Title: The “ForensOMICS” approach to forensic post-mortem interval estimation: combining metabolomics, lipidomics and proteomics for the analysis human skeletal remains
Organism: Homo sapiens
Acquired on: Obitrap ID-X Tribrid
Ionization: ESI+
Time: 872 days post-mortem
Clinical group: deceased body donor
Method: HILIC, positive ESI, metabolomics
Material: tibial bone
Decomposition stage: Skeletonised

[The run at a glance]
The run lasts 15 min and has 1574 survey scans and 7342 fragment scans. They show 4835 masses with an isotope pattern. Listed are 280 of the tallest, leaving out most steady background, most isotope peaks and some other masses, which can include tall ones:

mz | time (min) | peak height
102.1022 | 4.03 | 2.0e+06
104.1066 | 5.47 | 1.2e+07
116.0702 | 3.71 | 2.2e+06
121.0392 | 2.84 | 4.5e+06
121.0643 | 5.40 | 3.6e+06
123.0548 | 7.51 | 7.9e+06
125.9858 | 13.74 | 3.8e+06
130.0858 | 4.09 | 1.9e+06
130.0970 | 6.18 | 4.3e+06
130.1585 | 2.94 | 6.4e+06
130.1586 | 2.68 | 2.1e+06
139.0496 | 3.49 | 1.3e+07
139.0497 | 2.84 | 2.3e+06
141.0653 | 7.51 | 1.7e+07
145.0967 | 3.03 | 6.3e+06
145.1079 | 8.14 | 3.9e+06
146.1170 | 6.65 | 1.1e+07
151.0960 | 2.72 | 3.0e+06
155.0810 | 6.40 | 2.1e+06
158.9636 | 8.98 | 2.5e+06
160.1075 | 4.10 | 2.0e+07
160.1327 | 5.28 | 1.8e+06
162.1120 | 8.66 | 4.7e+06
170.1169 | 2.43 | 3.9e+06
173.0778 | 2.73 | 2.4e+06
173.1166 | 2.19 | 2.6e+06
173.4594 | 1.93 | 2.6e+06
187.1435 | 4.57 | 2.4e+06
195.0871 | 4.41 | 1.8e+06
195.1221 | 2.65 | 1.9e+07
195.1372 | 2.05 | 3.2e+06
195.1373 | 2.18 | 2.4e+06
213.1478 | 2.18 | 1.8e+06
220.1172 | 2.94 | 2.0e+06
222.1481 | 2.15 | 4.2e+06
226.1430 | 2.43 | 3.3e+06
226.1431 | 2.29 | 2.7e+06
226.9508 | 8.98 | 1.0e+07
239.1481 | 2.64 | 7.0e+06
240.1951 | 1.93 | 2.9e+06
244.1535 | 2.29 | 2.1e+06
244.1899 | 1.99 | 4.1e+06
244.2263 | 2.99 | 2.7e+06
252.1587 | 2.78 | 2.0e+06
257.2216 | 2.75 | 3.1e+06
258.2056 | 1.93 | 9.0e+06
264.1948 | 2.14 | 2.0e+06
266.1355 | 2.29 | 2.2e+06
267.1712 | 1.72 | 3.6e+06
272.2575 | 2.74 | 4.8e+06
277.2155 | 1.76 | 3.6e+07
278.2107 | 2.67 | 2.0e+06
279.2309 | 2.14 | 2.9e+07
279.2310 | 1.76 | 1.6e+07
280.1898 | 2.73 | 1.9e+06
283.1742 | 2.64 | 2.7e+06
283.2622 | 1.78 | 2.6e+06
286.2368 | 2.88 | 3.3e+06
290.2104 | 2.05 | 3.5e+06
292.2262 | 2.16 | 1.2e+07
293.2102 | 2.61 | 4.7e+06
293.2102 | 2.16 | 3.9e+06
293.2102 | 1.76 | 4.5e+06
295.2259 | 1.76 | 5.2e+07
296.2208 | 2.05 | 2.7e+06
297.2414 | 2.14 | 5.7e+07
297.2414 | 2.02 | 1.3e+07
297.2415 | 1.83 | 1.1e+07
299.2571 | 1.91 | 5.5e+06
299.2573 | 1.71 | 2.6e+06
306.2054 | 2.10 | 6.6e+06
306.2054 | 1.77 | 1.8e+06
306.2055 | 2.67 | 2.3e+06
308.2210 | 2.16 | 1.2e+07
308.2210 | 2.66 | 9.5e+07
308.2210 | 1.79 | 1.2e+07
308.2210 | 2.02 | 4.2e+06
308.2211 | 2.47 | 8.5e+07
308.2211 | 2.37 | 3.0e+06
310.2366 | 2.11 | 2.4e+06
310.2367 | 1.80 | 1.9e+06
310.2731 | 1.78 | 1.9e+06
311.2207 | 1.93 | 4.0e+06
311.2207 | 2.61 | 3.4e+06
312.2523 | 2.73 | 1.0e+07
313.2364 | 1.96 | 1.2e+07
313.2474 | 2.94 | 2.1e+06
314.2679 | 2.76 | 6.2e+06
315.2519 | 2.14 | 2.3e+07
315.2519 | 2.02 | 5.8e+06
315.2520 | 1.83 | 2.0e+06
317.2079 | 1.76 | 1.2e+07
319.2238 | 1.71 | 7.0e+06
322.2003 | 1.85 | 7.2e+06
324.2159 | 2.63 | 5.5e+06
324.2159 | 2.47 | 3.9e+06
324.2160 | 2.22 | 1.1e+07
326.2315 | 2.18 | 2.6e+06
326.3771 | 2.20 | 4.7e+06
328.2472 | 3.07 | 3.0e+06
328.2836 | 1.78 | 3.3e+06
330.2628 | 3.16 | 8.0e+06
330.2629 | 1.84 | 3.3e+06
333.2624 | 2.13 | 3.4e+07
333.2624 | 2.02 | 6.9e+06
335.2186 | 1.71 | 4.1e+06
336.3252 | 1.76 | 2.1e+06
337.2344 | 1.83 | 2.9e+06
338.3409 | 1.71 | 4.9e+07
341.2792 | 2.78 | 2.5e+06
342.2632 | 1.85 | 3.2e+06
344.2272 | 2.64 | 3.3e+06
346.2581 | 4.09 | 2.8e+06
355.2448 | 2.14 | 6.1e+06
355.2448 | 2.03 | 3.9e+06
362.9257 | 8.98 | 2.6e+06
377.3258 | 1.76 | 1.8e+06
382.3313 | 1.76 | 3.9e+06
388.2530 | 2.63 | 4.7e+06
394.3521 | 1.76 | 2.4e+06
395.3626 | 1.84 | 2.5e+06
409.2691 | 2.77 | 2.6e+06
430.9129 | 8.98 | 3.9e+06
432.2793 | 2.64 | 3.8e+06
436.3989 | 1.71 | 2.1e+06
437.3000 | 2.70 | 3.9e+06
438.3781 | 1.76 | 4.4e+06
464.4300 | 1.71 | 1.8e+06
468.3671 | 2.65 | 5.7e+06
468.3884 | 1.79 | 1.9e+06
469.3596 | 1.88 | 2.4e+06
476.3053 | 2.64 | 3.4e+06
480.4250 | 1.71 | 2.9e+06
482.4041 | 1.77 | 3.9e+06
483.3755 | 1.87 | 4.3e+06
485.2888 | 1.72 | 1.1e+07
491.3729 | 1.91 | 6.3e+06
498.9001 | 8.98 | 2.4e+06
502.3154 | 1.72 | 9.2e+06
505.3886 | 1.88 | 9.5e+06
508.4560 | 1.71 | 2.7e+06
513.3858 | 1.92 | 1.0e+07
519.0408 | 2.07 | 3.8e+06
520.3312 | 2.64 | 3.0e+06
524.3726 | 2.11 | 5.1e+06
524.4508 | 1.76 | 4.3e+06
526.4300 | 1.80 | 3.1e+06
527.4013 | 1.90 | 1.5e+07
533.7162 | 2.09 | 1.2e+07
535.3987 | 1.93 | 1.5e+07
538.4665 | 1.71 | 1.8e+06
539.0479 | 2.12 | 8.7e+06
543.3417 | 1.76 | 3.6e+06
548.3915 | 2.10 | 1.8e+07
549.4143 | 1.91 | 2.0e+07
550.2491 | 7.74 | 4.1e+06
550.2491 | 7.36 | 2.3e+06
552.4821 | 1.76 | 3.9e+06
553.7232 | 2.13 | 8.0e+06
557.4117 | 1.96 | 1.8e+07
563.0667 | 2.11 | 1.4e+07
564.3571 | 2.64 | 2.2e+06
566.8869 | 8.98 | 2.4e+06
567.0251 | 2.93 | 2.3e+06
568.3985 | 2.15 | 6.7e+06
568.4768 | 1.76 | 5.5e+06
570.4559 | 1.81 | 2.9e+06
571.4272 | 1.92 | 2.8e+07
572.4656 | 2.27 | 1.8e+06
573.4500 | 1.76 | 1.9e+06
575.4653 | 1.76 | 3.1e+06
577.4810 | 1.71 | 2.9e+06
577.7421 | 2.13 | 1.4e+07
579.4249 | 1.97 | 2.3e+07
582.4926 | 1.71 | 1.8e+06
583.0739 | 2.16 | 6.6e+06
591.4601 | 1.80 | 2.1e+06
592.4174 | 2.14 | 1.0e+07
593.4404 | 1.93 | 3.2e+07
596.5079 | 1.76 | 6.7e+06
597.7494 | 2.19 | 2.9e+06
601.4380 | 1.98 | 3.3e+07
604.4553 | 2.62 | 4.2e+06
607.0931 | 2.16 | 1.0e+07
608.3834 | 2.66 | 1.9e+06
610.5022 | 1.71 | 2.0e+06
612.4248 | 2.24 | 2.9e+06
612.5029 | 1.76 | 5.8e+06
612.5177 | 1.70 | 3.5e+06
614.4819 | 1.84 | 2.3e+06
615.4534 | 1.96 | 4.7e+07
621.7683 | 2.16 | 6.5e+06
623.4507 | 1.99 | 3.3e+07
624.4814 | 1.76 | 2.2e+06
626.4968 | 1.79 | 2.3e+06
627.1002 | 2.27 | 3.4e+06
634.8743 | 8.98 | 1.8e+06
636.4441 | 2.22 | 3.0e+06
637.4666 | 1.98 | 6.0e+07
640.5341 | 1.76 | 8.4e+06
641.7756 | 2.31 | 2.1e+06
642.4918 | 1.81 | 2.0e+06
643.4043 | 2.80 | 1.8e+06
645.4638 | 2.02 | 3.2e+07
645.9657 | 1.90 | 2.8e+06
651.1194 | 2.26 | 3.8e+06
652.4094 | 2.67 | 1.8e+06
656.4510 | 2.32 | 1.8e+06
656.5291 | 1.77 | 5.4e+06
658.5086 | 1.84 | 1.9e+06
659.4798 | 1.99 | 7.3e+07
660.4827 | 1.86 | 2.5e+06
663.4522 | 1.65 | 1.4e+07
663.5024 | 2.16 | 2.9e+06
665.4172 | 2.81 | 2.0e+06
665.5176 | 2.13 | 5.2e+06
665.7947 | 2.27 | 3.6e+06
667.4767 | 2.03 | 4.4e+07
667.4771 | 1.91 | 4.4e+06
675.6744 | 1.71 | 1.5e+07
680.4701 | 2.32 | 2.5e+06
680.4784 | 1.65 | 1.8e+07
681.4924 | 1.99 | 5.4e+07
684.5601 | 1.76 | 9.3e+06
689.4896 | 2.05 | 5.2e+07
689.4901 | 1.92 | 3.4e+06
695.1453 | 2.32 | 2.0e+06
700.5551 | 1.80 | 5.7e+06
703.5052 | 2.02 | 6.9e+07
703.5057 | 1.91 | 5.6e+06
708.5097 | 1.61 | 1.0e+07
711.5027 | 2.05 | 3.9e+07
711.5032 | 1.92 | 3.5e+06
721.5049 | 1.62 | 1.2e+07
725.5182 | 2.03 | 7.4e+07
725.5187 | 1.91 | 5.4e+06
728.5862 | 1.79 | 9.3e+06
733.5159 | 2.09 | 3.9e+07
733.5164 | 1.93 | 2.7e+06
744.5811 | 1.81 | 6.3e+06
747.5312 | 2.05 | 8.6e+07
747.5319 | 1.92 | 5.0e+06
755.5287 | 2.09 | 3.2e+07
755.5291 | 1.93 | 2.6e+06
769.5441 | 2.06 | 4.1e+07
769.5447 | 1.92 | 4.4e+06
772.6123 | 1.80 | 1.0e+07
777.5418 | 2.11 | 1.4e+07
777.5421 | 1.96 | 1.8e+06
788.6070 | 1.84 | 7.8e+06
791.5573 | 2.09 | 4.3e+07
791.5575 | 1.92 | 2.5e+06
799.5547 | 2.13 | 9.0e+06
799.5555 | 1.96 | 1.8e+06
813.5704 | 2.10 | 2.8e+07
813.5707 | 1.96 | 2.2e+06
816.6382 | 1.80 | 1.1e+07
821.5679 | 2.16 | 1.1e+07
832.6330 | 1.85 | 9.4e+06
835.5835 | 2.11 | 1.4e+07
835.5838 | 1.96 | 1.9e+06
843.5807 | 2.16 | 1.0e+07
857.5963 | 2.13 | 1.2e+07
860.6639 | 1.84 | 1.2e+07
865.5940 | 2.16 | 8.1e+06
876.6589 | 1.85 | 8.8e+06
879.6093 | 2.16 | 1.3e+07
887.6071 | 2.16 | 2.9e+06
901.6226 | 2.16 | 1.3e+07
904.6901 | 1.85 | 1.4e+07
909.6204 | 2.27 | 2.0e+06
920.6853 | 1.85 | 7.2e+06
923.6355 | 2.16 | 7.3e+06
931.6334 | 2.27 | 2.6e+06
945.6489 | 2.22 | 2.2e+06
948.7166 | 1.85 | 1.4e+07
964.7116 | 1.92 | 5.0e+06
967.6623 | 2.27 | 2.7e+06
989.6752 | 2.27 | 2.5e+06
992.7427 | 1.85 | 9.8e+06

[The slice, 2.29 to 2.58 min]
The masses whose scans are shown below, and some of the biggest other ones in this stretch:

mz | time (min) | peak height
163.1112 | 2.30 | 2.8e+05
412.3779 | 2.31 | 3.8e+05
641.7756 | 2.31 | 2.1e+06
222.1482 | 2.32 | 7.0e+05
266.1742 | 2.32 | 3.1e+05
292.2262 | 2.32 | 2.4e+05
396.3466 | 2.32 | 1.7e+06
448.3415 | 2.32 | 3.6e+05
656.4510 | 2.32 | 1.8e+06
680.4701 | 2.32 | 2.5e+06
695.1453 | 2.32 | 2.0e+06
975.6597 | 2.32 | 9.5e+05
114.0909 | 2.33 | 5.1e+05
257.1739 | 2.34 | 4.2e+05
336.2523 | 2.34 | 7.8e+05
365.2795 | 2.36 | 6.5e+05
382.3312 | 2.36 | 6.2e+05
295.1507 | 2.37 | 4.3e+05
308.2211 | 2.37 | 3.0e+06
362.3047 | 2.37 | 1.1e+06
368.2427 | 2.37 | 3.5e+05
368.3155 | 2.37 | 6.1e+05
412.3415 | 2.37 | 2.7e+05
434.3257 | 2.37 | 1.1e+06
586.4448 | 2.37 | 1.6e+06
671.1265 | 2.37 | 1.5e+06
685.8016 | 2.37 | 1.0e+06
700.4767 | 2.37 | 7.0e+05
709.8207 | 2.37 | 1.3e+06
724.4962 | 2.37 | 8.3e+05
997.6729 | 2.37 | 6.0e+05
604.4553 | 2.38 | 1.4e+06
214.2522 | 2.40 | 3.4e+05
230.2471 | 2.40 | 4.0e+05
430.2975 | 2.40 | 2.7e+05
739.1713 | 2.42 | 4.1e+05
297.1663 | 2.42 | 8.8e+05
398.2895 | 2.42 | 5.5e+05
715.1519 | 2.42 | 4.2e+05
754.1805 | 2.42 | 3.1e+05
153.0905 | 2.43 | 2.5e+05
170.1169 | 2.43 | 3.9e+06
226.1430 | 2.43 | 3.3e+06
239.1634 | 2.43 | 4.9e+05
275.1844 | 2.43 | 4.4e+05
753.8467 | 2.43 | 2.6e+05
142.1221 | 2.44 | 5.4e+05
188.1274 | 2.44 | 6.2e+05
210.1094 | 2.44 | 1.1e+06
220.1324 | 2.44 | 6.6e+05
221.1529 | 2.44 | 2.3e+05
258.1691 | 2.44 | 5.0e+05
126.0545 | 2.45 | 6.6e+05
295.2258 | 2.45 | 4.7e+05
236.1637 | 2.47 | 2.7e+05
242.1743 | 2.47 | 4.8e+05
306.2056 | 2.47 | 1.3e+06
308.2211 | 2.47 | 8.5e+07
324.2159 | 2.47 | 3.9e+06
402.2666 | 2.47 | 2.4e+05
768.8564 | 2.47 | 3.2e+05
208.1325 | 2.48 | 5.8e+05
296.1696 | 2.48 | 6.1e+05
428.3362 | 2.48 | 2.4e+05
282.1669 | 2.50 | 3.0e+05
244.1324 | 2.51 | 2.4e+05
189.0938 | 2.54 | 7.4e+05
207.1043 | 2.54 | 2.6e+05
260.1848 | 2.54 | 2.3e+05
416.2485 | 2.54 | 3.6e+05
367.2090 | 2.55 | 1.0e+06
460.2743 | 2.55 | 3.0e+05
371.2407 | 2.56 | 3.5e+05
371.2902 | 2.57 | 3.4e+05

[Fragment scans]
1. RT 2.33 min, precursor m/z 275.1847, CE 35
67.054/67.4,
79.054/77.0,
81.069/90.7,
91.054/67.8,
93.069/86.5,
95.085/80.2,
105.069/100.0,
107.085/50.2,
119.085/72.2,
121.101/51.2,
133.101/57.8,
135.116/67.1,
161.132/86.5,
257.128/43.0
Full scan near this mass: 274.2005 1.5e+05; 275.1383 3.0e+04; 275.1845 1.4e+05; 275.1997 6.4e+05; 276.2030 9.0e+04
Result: Likely formula C14H26O5 ([M+H]+, ion C14H27O5+).
Annotated peaks: 161.132 C12H17+ | 135.116 C10H15+ | 133.101 C10H13+ | 121.101 C9H13+ | 119.085 C9H11+ | 107.085 C8H11+ | 105.069 C8H9+ | 95.085 C7H11+ (C7H16O5 lost) | 93.069 C7H9+ | 91.054 C7H7+ | 81.069 C6H9+ (C8H18O5 lost) | 79.054 C6H7+ | 67.054 C5H7+

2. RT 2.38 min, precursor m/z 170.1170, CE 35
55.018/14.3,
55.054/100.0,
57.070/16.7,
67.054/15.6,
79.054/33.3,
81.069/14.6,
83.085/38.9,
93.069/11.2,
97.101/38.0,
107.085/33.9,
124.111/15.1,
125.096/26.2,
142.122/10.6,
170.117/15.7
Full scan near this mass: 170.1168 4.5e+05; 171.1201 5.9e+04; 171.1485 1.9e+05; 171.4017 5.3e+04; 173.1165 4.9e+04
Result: Composition C9H16NO2+; not identified further.
Annotated peaks: 170.117 precursor | 142.122 C8H16NO+ (CO lost) | 125.096 C8H13O+ (CH3NO lost) | 124.111 C8H14N+ (CH2O2 lost) | 107.085 C8H11+ (CH5NO2 lost) | 97.101 C7H13+ (C2H3NO2 lost) | 93.069 C7H9+ (C2H7NO2 lost) | 83.085 C6H11+ (C3H5NO2 lost) | 81.069 C6H9+ (C3H7NO2 lost) | 79.054 C6H7+ (C3H9NO2 lost) | 67.054 C5H7+ (C4H9NO2 lost) | 57.070 C4H9+ (C5H7NO2 lost) | 55.054 C4H7+ (C5H9NO2 lost) | 55.018 C3H3O+ (C6H13NO lost)

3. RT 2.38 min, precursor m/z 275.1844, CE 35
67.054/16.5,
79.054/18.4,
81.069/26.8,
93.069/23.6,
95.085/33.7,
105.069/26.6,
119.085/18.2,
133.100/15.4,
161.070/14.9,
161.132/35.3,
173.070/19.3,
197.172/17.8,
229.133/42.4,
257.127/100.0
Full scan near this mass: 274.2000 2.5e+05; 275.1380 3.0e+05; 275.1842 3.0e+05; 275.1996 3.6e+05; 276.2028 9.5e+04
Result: Likely formula C14H26O5 ([M+H]+, ion C14H27O5+). The spectrum may be mixed.
Annotated peaks: 161.132 C12H17+ | 133.100 C10H13+ | 119.085 C9H11+ | 105.069 C8H9+ | 95.085 C7H11+ (C7H16O5 lost) | 93.069 C7H9+ | 81.069 C6H9+ (C8H18O5 lost) | 79.054 C6H7+ | 67.054 C5H7+

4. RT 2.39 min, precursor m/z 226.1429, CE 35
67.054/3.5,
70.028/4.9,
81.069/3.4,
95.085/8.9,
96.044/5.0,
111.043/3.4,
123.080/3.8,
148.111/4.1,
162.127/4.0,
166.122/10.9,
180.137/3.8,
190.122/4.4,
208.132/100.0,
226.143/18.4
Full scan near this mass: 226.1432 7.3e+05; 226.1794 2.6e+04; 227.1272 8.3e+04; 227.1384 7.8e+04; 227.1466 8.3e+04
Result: Likely formula C12H19NO3 ([M+H]+, ion C12H20NO3+).
Annotated peaks: 226.143 precursor | 208.132 C12H18NO2+ (H2O lost) | 190.122 C12H16NO+ (2 H2O lost) | 166.122 C10H16NO+ (C2H4O2 lost) | 162.127 C11H16N+ (CH2O2 + H2O lost) | 148.111 C10H14N+ (C2H6O3 lost) | 96.044 C5H6NO+ (C7H14O2 lost) | 95.085 C7H11+ (C5H9NO3 lost) | 70.028 C3H4NO+ (C9H16O2 lost)

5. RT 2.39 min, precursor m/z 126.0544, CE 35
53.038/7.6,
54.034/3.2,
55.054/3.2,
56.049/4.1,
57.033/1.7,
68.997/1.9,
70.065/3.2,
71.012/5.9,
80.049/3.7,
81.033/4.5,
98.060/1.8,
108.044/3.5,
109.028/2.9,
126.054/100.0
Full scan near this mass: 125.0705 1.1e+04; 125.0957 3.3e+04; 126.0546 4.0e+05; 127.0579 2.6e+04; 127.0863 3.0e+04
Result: Composition C6H8NO2+; not identified further.
Annotated peaks: 126.054 precursor | 109.028 C6H5O2+ (NH3 lost) | 108.044 C6H6NO+ (H2O lost) | 98.060 C5H8NO+ (CO lost) | 81.033 C5H5O+ (CH3NO lost) | 80.049 C5H6N+ (CH2O2 lost) | 71.012 C3H3O2+ (C3H5N lost) | 70.065 C4H8N+ (C2O2 lost) | 68.997 C3HO2+ (C3H7N lost) | 57.033 C3H5O+ (C3H3NO lost) | 56.049 C3H6N+ (C3H2O2 lost) | 55.054 C4H7+ (C2HNO2 lost) | 54.034 C3H4N+ (C3H4O2 lost) | 53.038 C4H5+ (C2H3NO2 lost)

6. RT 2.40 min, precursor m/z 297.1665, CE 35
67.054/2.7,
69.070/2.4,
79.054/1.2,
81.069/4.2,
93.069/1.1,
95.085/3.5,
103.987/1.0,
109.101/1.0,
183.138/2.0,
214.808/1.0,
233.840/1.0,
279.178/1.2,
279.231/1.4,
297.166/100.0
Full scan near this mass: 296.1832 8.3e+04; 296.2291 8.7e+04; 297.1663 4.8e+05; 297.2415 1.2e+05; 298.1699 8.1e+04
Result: Elutes with scan 1, and together they fit one molecule, C14H26O5, as [M+H]+ there and [M+Na]+ here. That would make the ion C14H26NaO5+.
Annotated peaks: 297.166 precursor | 183.138 C11H19O2+ (C3H7NaO3 lost) | 109.101 C8H13+ (C6H13NaO5 lost) | 95.085 C7H11+ | 93.069 C7H9+ | 81.069 C6H9+ | 79.054 C6H7+ | 69.070 C5H9+ | 67.054 C5H7+

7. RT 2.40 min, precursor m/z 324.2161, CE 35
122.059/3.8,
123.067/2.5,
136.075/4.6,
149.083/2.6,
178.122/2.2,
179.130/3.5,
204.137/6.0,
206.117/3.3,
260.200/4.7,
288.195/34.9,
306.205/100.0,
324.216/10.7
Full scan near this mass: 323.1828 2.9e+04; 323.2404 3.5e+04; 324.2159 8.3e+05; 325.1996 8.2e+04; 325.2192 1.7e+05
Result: Likely formula C18H29NO4 ([M+H]+, ion C18H30NO4+).
Annotated peaks: 324.216 precursor | 306.205 C18H28NO3+ (H2O lost) | 288.195 C18H26NO2+ (2 H2O lost) | 260.200 C17H26NO+ (CH2O2 + H2O lost) | 204.137 C13H18NO+ (C5H12O3 lost) | 136.075 C8H10NO+ (C10H20O3 lost)

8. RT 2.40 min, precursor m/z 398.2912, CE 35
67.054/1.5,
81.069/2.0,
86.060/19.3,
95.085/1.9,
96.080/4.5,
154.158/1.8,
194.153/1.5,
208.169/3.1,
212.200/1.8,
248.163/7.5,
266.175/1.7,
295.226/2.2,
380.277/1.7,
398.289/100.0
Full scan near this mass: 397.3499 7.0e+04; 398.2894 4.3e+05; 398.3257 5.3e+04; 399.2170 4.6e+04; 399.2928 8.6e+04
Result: Not annotated.

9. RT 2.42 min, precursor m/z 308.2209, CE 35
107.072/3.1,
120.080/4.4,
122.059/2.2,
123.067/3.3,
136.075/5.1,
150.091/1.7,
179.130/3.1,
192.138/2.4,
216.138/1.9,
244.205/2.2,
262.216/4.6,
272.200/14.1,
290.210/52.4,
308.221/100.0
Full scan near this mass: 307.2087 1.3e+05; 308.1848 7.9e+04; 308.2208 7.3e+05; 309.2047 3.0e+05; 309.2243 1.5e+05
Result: Likely formula C18H29NO3 ([M+H]+, ion C18H30NO3+).
Annotated peaks: 308.221 precursor | 290.210 C18H28NO2+ (H2O lost) | 272.200 C18H26NO+ (2 H2O lost) | 262.216 C17H28NO+ (CH2O2 lost) | 244.205 C17H26N+ (CH2O2 + H2O lost) | 192.138 C12H18NO+ (C6H12O2 lost) | 136.075 C8H10NO+ (C10H20O2 lost) | 122.059 C7H8NO+ (C11H22O2 lost) | 120.080 C8H10N+ (C10H20O3 lost)

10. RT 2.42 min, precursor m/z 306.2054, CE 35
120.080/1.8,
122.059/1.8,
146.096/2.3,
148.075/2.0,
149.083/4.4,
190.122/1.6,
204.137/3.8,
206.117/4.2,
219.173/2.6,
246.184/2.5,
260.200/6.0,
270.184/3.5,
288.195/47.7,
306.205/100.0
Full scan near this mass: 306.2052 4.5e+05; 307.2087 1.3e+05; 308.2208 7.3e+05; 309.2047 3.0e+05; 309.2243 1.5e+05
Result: Comes out with scan 7, and together they fit one molecule, C18H29NO4, as [M+H]+ there and [M+H-H2O]+ here. So this ion is probably C18H28NO3+.
Annotated peaks: 306.205 precursor | 288.195 C18H26NO2+ (H2O lost) | 270.184 C18H24NO+ (2 H2O lost) | 260.200 C17H26NO+ (CH2O2 lost) | 246.184 C16H24NO+ (C2H4O2 lost) | 219.173 C15H23O+ (C3H5NO2 lost) | 206.117 C12H16NO2+ (C6H12O lost) | 204.137 C13H18NO+ (C5H10O2 lost) | 148.075 C9H10NO+ (C9H18O2 lost) | 146.096 C10H12N+ (C8H16O3 lost)

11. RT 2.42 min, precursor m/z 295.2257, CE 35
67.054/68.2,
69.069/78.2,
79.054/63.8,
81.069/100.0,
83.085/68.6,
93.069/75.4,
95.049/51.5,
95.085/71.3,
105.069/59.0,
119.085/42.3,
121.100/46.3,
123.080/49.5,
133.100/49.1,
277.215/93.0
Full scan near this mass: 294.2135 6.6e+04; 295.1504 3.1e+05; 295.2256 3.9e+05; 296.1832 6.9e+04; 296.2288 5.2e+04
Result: Composition C18H31O3+; not identified further.
Annotated peaks: 277.215 C18H29O2+ (H2O lost) | 133.100 C10H13+ (C8H18O3 lost) | 123.080 C8H11O+ (C10H20O2 lost) | 121.100 C9H13+ (C9H18O3 lost) | 119.085 C9H11+ (C9H20O3 lost) | 105.069 C8H9+ (C10H22O3 lost) | 95.085 C7H11+ | 95.049 C6H7O+ | 93.069 C7H9+ | 83.085 C6H11+ | 81.069 C6H9+ | 79.054 C6H7+ | 69.069 C5H9+ | 67.054 C5H7+

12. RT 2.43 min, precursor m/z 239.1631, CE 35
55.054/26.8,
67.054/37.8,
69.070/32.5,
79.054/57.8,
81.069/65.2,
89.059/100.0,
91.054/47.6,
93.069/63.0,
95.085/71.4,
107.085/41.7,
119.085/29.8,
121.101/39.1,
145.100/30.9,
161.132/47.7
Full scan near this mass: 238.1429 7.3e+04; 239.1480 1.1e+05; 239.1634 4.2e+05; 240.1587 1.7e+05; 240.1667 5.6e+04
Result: Appears at about the same time as scan 1, and together they fit one molecule, C14H26O5, as [M+H]+ there and [M+H-2H2O]+ here. The ion is then C14H23O3+.
Annotated peaks: 161.132 C12H17+ (C2H6O3 lost) | 145.100 C11H13+ | 121.101 C9H13+ (C5H10O3 lost) | 119.085 C9H11+ (C5H12O3 lost) | 107.085 C8H11+ (C6H12O3 lost) | 95.085 C7H11+ (C7H12O3 lost) | 93.069 C7H9+ (C7H14O3 lost) | 91.054 C7H7+ (C7H16O3 lost) | 81.069 C6H9+ (C8H14O3 lost) | 79.054 C6H7+ (C8H16O3 lost) | 69.070 C5H9+ (C9H14O3 lost) | 67.054 C5H7+ (C9H16O3 lost) | 55.054 C4H7+ (C10H16O3 lost)

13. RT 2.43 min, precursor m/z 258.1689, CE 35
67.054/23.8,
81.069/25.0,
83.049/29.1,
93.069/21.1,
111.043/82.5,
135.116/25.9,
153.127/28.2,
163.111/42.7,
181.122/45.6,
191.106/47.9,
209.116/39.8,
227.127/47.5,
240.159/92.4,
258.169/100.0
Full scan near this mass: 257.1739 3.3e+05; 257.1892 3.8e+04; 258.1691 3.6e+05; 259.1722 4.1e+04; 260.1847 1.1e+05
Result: Likely formula C13H23NO4 ([M+H]+, ion C13H24NO4+).
Annotated peaks: 258.169 precursor | 240.159 C13H22NO3+ (H2O lost) | 227.127 C12H19O4+ (CH5N lost) | 209.116 C12H17O3+ | 191.106 C12H15O2+ | 181.122 C11H17O2+ (C2H7NO2 lost) | 163.111 C11H15O+ | 153.127 C10H17O+ (C3H7NO3 lost) | 135.116 C10H15+ (C3H9NO4 lost) | 111.043 C6H7O2+ (C7H17NO2 lost) | 93.069 C7H9+ (C6H15NO4 lost) | 83.049 C5H7O+ (C8H17NO3 lost) | 81.069 C6H9+ (C7H15NO4 lost) | 67.054 C5H7+ (C8H17NO4 lost)

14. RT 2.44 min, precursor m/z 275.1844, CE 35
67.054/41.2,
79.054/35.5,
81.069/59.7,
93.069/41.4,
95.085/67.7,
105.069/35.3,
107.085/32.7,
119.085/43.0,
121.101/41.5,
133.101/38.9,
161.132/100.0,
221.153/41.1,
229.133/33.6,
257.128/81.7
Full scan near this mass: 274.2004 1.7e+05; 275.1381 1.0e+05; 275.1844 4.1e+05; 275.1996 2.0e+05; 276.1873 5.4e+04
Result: Likely formula C14H26O5 ([M+H]+, ion C14H27O5+).
Annotated peaks: 221.153 C14H21O2+ (3 H2O lost) | 161.132 C12H17+ | 133.101 C10H13+ | 121.101 C9H13+ | 119.085 C9H11+ | 107.085 C8H11+ | 105.069 C8H9+ | 95.085 C7H11+ (C7H16O5 lost) | 93.069 C7H9+ | 81.069 C6H9+ (C8H18O5 lost) | 79.054 C6H7+ | 67.054 C5H7+

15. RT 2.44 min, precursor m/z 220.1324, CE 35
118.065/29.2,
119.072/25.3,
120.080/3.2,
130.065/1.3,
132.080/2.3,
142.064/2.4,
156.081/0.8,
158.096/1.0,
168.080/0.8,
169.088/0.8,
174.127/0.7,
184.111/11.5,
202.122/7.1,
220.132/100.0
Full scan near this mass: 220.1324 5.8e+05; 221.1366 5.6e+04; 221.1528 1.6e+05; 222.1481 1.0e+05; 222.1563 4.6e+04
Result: Likely formula C13H17NO2 ([M+H]+, ion C13H18NO2+). Likely class: Pyridines and derivatives.
Annotated peaks: 220.132 precursor | 202.122 C13H16NO+ (H2O lost) | 184.111 C13H14N+ (2 H2O lost) | 142.064 C10H8N+ | 132.080 C9H10N+ (C4H8O2 lost) | 130.065 C9H8N+ (C4H10O2 lost) | 120.080 C8H10N+ (C5H8O2 lost) | 119.072 C8H9N+• | 118.065 C8H8N+ (C5H10O2 lost)

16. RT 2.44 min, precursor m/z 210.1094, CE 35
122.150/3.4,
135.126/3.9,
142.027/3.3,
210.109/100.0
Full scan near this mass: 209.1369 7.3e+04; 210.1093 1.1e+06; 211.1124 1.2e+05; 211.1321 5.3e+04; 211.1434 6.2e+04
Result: Composition C9H17NNaO3+; not identified further. This ion alone may not settle the call.

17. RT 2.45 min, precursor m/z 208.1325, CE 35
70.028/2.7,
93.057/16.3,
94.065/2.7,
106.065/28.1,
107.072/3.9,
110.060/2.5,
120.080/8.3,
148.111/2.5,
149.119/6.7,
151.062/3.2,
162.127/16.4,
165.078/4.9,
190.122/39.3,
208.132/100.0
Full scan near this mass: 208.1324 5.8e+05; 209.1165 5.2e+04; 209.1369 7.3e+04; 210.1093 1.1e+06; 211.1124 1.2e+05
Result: Composition C12H18NO2+; not identified further.
Annotated peaks: 208.132 precursor | 190.122 C12H16NO+ (H2O lost) | 165.078 C9H11NO2+• | 162.127 C11H16N+ (CH2O2 lost) | 149.119 C10H15N+• | 148.111 C10H14N+ (C2H4O2 lost) | 120.080 C8H10N+ (C4H8O2 lost) | 110.060 C6H8NO+ (C6H10O lost) | 107.072 C7H9N+• | 106.065 C7H8N+ (C5H10O2 lost) | 94.065 C6H8N+ (C6H10O2 lost) | 93.057 C6H7N+• | 70.028 C3H4NO+ (C9H14O lost)

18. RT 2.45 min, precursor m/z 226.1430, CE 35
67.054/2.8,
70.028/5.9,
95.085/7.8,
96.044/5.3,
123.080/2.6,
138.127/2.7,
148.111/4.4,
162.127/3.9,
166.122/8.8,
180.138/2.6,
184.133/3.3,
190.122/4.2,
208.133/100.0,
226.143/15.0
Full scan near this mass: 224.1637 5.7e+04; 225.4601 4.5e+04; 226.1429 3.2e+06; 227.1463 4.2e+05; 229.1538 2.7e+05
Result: Likely formula C12H19NO3 ([M+H]+, ion C12H20NO3+).
Annotated peaks: 226.143 precursor | 208.133 C12H18NO2+ (H2O lost) | 190.122 C12H16NO+ (2 H2O lost) | 166.122 C10H16NO+ (C2H4O2 lost) | 148.111 C10H14N+ (C2H6O3 lost) | 96.044 C5H6NO+ (C7H14O2 lost) | 95.085 C7H11+ (C5H9NO3 lost) | 70.028 C3H4NO+ (C9H16O2 lost)

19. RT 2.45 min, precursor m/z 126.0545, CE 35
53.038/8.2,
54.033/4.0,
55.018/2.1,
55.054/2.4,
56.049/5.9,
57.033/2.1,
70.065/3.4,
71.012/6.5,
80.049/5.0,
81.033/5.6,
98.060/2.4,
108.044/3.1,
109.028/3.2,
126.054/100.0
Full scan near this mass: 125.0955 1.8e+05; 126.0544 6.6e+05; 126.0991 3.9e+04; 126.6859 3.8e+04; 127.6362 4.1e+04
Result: Likely formula C6H7NO2 ([M+H]+, ion C6H8NO2+).
Annotated peaks: 126.054 precursor | 109.028 C6H5O2+ (NH3 lost) | 108.044 C6H6NO+ (H2O lost) | 98.060 C5H8NO+ (CO lost) | 81.033 C5H5O+ (CH3NO lost) | 80.049 C5H6N+ (CH2O2 lost) | 71.012 C3H3O2+ (C3H5N lost) | 70.065 C4H8N+ (C2O2 lost) | 57.033 C3H5O+ (C3H3NO lost) | 56.049 C3H6N+ (C3H2O2 lost) | 55.054 C4H7+ (C2HNO2 lost) | 55.018 C3H3O+ (C3H5NO lost) | 54.033 C3H4N+ (C3H4O2 lost) | 53.038 C4H5+ (C2H3NO2 lost)
Possible structures for C6H7NO2 [M+H]+ (probability): 2-methyl-4H-1,4-oxazepin-5-one, CC1=CNC(=O)C=CO1 (6%) | Cc1occc(=O)c1N (in silico) (4%) | Cc1c(N)occc1=O (in silico) (3%) | not listed (87%)

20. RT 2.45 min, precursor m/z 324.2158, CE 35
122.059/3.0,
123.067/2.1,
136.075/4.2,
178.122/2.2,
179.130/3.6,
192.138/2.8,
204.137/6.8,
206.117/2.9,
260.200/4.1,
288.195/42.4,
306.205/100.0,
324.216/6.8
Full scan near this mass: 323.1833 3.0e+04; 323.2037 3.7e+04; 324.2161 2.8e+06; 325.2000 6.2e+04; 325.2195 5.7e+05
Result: Likely formula C18H29NO4 ([M+H]+, ion C18H30NO4+).
Annotated peaks: 324.216 precursor | 306.205 C18H28NO3+ (H2O lost) | 288.195 C18H26NO2+ (2 H2O lost) | 260.200 C17H26NO+ (CH2O2 + H2O lost) | 204.137 C13H18NO+ (C5H12O3 lost) | 136.075 C8H10NO+ (C10H20O3 lost)

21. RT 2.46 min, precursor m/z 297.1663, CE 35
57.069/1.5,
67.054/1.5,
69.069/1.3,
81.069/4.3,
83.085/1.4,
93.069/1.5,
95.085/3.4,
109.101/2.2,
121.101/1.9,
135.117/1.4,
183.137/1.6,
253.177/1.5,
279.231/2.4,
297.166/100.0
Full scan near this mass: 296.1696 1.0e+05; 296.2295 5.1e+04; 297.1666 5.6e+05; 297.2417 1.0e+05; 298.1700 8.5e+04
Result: Appears at about the same time as scan 1, and the two masses fit one molecule, C14H26O5, as [M+H]+ there and [M+Na]+ here. The ion is then C14H26NaO5+.
Annotated peaks: 297.166 precursor | 253.177 C13H26NaO3+ (CO2 lost) | 183.137 C11H19O2+ (C3H7NaO3 lost) | 135.117 C10H15+ | 121.101 C9H13+ | 109.101 C8H13+ (C6H13NaO5 lost) | 95.085 C7H11+ | 93.069 C7H9+ | 83.085 C6H11+ | 81.069 C6H9+ | 69.069 C5H9+ | 67.054 C5H7+ | 57.069 C4H9+

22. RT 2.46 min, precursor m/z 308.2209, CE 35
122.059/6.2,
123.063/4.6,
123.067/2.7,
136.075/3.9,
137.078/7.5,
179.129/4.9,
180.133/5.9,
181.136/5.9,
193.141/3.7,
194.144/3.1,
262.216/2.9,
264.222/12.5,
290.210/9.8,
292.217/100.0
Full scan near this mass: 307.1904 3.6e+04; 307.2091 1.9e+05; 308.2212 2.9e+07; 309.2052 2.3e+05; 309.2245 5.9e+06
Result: Composition C18H30NO3+; not identified further. Some main peaks are unassigned, so the spectrum may be mixed.

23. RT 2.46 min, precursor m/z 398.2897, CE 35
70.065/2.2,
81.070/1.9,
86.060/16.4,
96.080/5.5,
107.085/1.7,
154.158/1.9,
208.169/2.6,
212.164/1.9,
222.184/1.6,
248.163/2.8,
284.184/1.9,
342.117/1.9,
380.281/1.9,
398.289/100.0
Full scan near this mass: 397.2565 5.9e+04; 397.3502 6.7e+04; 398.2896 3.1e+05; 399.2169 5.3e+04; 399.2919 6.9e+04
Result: Best ion formula, uncertain: C22H40NO5+. This scan alone may not settle the call.
Annotated peaks: 398.289 precursor | 284.184 C15H26NO4+ (C7H14O lost) | 222.184 C14H24NO+ (C8H16O4 lost) | 212.164 C12H22NO2+ (C10H18O3 lost) | 208.169 C13H22NO+ (C9H18O4 lost) | 154.158 C10H20N+ | 107.085 C8H11+ | 96.080 C6H10N+ | 86.060 C4H8NO+ | 81.070 C6H9+ | 70.065 C4H8N+

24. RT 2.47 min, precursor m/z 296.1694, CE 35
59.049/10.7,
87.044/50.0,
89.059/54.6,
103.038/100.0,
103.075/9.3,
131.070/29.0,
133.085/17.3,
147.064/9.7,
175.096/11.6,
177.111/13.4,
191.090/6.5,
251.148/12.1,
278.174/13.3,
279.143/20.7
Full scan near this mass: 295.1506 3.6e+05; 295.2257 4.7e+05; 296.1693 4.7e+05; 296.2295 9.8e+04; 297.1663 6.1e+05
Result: [M+NH4]+ of C12H22O7; best candidate, uncertain: 1,4,7,10,13,16-hexaoxacyclooctadecan-2-one, O=C1COCCOCCOCCOCCOCCO1.
Annotated peaks: 279.143 C12H23O7+ (NH3 lost) | 251.148 C11H23O6+ (CH3NO lost) | 191.090 C8H15O5+ (C4H11NO2 lost) | 177.111 C8H17O4+ (C4H9NO3 lost) | 175.096 C8H15O4+ (C4H11NO3 lost) | 147.064 C6H11O4+ (C6H15NO3 lost) | 133.085 C6H13O3+ (C6H13NO4 lost) | 131.070 C6H11O3+ (C6H15NO4 lost) | 103.075 C5H11O2+ (C7H15NO5 lost) | 103.038 C4H7O3+ (C8H19NO4 lost) | 89.059 C4H9O2+ | 87.044 C4H7O2+ | 59.049 C3H7O+
Possible structures for C12H22O7 [M+NH4]+ (probability): 1,4,7,10,13,16-hexaoxacyclooctadecan-2-one, O=C1COCCOCCOCCOCCOCCO1 (64%) | not listed (36%)

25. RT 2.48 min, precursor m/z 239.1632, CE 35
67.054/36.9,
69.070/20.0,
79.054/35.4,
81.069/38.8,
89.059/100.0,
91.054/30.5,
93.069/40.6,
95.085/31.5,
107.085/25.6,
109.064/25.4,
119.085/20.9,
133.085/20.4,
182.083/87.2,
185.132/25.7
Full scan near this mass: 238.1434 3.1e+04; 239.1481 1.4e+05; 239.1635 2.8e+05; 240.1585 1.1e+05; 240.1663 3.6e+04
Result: Appears at about the same time as scan 1, and the two masses fit one molecule, C14H26O5, as [M+H]+ there and [M+H-2H2O]+ here. Without that clue: Mass differences fit 3 H2O to 185.132.

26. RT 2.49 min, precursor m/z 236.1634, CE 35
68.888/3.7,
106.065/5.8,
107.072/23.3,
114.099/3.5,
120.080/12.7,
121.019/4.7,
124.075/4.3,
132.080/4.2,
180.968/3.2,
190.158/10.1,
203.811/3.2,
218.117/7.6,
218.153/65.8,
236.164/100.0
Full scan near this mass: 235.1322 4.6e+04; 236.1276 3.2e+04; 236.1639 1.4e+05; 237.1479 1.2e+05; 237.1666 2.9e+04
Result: Best ion formula, uncertain: C14H22NO2+. The call may need more than this one scan.
Annotated peaks: 236.164 precursor | 218.153 C14H20NO+ (H2O lost) | 190.158 C13H20N+ (CH2O2 lost) | 132.080 C9H10N+ (C5H12O2 lost) | 124.075 C7H10NO+ (C7H12O lost) | 120.080 C8H10N+ (C6H12O2 lost) | 107.072 C7H9N+• | 106.065 C7H8N+ (C7H14O2 lost)

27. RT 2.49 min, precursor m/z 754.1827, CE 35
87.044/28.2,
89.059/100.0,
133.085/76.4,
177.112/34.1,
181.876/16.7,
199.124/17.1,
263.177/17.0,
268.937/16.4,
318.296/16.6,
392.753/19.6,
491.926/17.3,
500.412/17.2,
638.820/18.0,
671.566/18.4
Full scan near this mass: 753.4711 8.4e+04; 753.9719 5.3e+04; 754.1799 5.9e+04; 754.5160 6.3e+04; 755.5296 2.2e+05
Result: No annotation. The spectrum may be mixed.

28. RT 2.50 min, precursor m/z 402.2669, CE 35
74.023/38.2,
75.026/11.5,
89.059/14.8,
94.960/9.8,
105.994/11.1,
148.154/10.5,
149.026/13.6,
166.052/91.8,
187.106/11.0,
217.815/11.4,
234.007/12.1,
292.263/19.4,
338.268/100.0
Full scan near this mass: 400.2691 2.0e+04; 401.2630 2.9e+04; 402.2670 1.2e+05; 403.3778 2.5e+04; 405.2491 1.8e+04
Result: Likely formula C21H39NO4S ([M+H]+, ion C21H40NO4S+). Likely class: Carboxylic acids and derivatives.
Annotated peaks: 338.268 C20H36NO3+ (CH4OS lost) | 292.263 C19H34NO+ (C2H6O3S lost) | 166.052 C5H12NO3S+ | 149.026 C5H9O3S+ | 74.023 C2H4NO2+

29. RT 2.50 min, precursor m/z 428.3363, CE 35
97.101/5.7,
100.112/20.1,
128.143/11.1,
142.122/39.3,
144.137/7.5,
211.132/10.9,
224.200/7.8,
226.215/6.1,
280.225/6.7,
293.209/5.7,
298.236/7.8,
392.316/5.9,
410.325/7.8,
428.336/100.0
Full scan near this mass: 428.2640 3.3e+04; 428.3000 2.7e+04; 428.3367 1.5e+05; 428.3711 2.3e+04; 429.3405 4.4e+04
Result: Best ion formula, uncertain: C24H46NO5+.
Annotated peaks: 428.336 precursor | 410.325 C24H44NO4+ (H2O lost) | 298.236 C17H32NO3+ (C7H14O2 lost) | 280.225 C17H30NO2+ (C7H16O3 lost) | 226.215 C14H28NO+ | 224.200 C14H26NO+ | 211.132 C12H19O3+ | 144.137 C8H18NO+ | 142.122 C8H16NO+ | 128.143 C8H18N+ | 100.112 C6H14N+ | 97.101 C7H13+

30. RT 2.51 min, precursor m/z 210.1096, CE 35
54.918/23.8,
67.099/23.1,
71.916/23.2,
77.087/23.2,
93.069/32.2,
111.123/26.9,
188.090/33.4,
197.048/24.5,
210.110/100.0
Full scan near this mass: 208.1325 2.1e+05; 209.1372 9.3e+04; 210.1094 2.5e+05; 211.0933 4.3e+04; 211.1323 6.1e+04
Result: Composition C9H17NNaO3+; not identified further. This ion alone may not settle the call. Some main peaks are unassigned, so the spectrum may be mixed.

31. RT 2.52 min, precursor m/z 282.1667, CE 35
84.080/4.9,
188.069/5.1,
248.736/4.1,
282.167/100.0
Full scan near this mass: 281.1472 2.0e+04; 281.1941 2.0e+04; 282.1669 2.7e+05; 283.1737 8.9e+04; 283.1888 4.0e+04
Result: Composition C13H25NNaO4+; not identified further. This ion alone may not settle the call.

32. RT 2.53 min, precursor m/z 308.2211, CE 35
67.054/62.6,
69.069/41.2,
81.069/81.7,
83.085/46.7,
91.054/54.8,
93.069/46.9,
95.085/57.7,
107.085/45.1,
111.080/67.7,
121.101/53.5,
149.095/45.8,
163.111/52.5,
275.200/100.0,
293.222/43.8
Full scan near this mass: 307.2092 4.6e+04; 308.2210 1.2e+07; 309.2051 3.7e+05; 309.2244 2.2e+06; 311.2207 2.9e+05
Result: Composition C18H30NO3+; not identified further.
Annotated peaks: 163.111 C11H15O+ (C7H15NO2 lost) | 149.095 C10H13O+ (C8H17NO2 lost) | 121.101 C9H13+ (C9H17NO3 lost) | 111.080 C7H11O+ (C11H19NO2 lost) | 107.085 C8H11+ | 95.085 C7H11+ | 93.069 C7H9+ | 91.054 C7H7+ | 83.085 C6H11+ | 81.069 C6H9+ | 69.069 C5H9+ | 67.054 C5H7+

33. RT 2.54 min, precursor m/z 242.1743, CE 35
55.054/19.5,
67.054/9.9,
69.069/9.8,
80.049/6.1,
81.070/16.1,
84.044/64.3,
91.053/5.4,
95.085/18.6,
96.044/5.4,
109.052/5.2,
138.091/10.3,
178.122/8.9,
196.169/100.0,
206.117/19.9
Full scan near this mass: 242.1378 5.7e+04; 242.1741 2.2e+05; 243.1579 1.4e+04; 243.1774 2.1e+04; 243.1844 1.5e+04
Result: Composition C13H24NO3+; not identified further.
Annotated peaks: 196.169 C12H22NO+ (CH2O2 lost) | 178.122 C11H16NO+ | 138.091 C8H12NO+ (C5H12O2 lost) | 96.044 C5H6NO+ (C8H18O2 lost) | 95.085 C7H11+ (C6H13NO3 lost) | 91.053 C7H7+ | 84.044 C4H6NO+ (C9H18O2 lost) | 81.070 C6H9+ (C7H15NO3 lost) | 80.049 C5H6N+ (C8H18O3 lost) | 69.069 C5H9+ (C8H15NO3 lost) | 67.054 C5H7+ (C8H17NO3 lost) | 55.054 C4H7+ (C9H17NO3 lost)

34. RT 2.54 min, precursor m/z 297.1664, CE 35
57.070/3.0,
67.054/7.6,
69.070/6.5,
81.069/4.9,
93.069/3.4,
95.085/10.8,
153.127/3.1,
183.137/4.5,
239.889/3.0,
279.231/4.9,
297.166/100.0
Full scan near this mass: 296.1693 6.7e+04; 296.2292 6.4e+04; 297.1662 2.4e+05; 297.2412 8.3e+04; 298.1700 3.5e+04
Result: This mass peaks at the same time as that of scan 1, and together they fit one molecule, C14H26O5, as [M+H]+ there and [M+Na]+ here. The ion is then C14H26NaO5+.
Annotated peaks: 297.166 precursor | 183.137 C11H19O2+ (C3H7NaO3 lost) | 153.127 C10H17O+ (C4H9NaO4 lost) | 95.085 C7H11+ | 93.069 C7H9+ | 81.069 C6H9+ | 69.070 C5H9+ | 67.054 C5H7+ | 57.070 C4H9+

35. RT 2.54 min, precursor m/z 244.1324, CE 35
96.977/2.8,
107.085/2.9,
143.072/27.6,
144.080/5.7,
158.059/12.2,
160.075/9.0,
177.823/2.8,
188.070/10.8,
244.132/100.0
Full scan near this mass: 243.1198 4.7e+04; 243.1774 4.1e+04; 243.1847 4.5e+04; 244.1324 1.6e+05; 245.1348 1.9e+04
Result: Composition C15H18NO2+; not identified further.
Annotated peaks: 244.132 precursor | 188.070 C11H10NO2+ (C4H8 lost) | 160.075 C10H10NO+ (C5H8O lost) | 158.059 C10H8NO+ (C5H10O lost) | 144.080 C10H10N+ (C5H8O2 lost) | 143.072 C10H9N+• | 107.085 C8H11+ (C7H7NO2 lost)

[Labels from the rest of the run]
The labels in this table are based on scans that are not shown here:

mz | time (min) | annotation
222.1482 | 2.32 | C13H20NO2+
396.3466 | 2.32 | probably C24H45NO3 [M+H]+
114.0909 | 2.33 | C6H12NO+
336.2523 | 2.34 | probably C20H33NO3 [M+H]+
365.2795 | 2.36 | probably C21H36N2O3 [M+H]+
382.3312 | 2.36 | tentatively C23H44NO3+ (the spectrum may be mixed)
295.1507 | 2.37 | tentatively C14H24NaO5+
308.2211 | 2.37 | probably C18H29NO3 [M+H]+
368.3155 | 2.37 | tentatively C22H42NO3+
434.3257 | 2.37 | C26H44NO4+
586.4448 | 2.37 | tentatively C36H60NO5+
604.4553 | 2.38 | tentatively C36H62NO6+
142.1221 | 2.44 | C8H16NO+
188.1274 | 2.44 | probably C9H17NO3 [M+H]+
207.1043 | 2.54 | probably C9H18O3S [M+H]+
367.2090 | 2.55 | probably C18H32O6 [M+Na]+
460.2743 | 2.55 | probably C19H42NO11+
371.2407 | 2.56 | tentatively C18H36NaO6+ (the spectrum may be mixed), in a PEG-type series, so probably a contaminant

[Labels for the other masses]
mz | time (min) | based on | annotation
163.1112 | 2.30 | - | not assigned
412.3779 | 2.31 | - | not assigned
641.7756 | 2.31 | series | likely an ethoxylated polymer, in a series 44.026 Da apart in neutral mass
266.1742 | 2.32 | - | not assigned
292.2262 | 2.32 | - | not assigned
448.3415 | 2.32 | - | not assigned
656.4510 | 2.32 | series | likely an ethoxylated polymer, in a series 44.026 Da apart in neutral mass
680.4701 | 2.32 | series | likely an ethoxylated polymer, in a series 44.026 Da apart in neutral mass
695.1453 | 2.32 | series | likely an ethoxylated polymer, in a series 44.026 Da apart in neutral mass
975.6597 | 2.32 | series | likely an ethoxylated polymer, in a series 44.026 Da apart in neutral mass
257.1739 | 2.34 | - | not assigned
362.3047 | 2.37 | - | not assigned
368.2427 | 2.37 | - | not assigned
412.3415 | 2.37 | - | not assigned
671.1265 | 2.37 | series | likely an ethoxylated polymer, in a series 44.026 Da apart in neutral mass
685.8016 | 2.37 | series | likely an ethoxylated polymer, in a series 44.026 Da apart in neutral mass
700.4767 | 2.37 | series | likely an ethoxylated polymer, in a series 44.026 Da apart in neutral mass
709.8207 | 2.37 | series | likely an ethoxylated polymer, in a series 44.026 Da apart in neutral mass
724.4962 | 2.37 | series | likely an ethoxylated polymer, in a series 44.026 Da apart in neutral mass
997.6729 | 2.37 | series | likely an ethoxylated polymer, in a series 44.026 Da apart in neutral mass
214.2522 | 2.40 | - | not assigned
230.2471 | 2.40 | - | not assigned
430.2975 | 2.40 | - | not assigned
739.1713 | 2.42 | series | likely an ethoxylated polymer, in a series 44.026 Da apart in neutral mass
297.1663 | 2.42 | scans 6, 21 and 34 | probably C14H26O5 [M+Na]+
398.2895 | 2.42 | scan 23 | tentatively C22H40NO5+
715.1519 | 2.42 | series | likely an ethoxylated polymer, in a series 44.026 Da apart in neutral mass
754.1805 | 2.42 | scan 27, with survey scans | probably an isotope peak of 753.8467
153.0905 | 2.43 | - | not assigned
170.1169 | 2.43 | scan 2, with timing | probably [M+H-H2O]+ of the molecule that gives 188.1274 (C9H17NO3)
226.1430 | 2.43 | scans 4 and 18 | probably C12H19NO3 [M+H]+
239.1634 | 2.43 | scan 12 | C14H23O3+, in a PEG-type series, so probably a contaminant
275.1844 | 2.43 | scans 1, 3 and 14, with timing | probably [M+H]+ of the molecule that gives 297.1663 (C14H26O5)
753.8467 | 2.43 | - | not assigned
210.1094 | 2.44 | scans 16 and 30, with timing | probably [M+Na]+ of the molecule that gives 188.1274 (C9H17NO3)
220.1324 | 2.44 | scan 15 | probably C13H17NO2 [M+H]+
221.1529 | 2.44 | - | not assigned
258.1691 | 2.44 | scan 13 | probably C13H23NO4 [M+H]+
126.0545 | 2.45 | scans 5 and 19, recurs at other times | probably C6H7NO2 [M+H]+ (perhaps background, or a peak's tail)
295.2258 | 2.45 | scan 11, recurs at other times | C18H31O3+ (perhaps background, or a peak's tail)
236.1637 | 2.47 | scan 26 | tentatively C14H22NO2+
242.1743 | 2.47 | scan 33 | C13H24NO3+, in a PEG-type series, so probably a contaminant
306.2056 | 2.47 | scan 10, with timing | probably [M+H-H2O]+ of the molecule that gives 324.2159 (C18H29NO4)
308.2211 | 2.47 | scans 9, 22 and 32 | probably C18H29NO3 [M+H]+
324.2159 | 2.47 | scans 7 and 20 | probably C18H29NO4 [M+H]+
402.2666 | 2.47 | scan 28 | probably C21H39NO4S [M+H]+
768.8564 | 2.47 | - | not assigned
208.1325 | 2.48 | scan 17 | C12H18NO2+
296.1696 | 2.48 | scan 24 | tentatively 1,4,7,10,13,16-hexaoxacyclooctadecan-2-one, C12H22O7 [M+NH4]+, usually a lab contaminant
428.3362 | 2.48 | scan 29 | tentatively C24H46NO5+
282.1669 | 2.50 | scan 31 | probably C13H25NNaO4+
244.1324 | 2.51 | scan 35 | C15H18NO2+
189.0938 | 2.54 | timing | probably [M+H-H2O]+ of the molecule that gives 207.1043 (C9H18O3S)
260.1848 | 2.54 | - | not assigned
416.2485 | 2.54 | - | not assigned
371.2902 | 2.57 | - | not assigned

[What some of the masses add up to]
- At 2.42 min, 2 masses probably come from one molecule, C14H26O5: 297.1663 [M+Na]+ and 275.1844 [M+H]+.
- At 2.44 min, 3 masses probably come from one molecule, C9H17NO3: 188.1274 [M+H]+, 210.1094 [M+Na]+ and 170.1169 [M+H-H2O]+.
- At 2.47 min, 2 masses probably come from one molecule, C18H29NO4: 324.2159 [M+H]+ and 306.2056 [M+H-H2O]+.
- At 2.54 min, 2 masses probably come from one molecule, C9H18O3S: 207.1043 [M+H]+ and 189.0938 [M+H-H2O]+.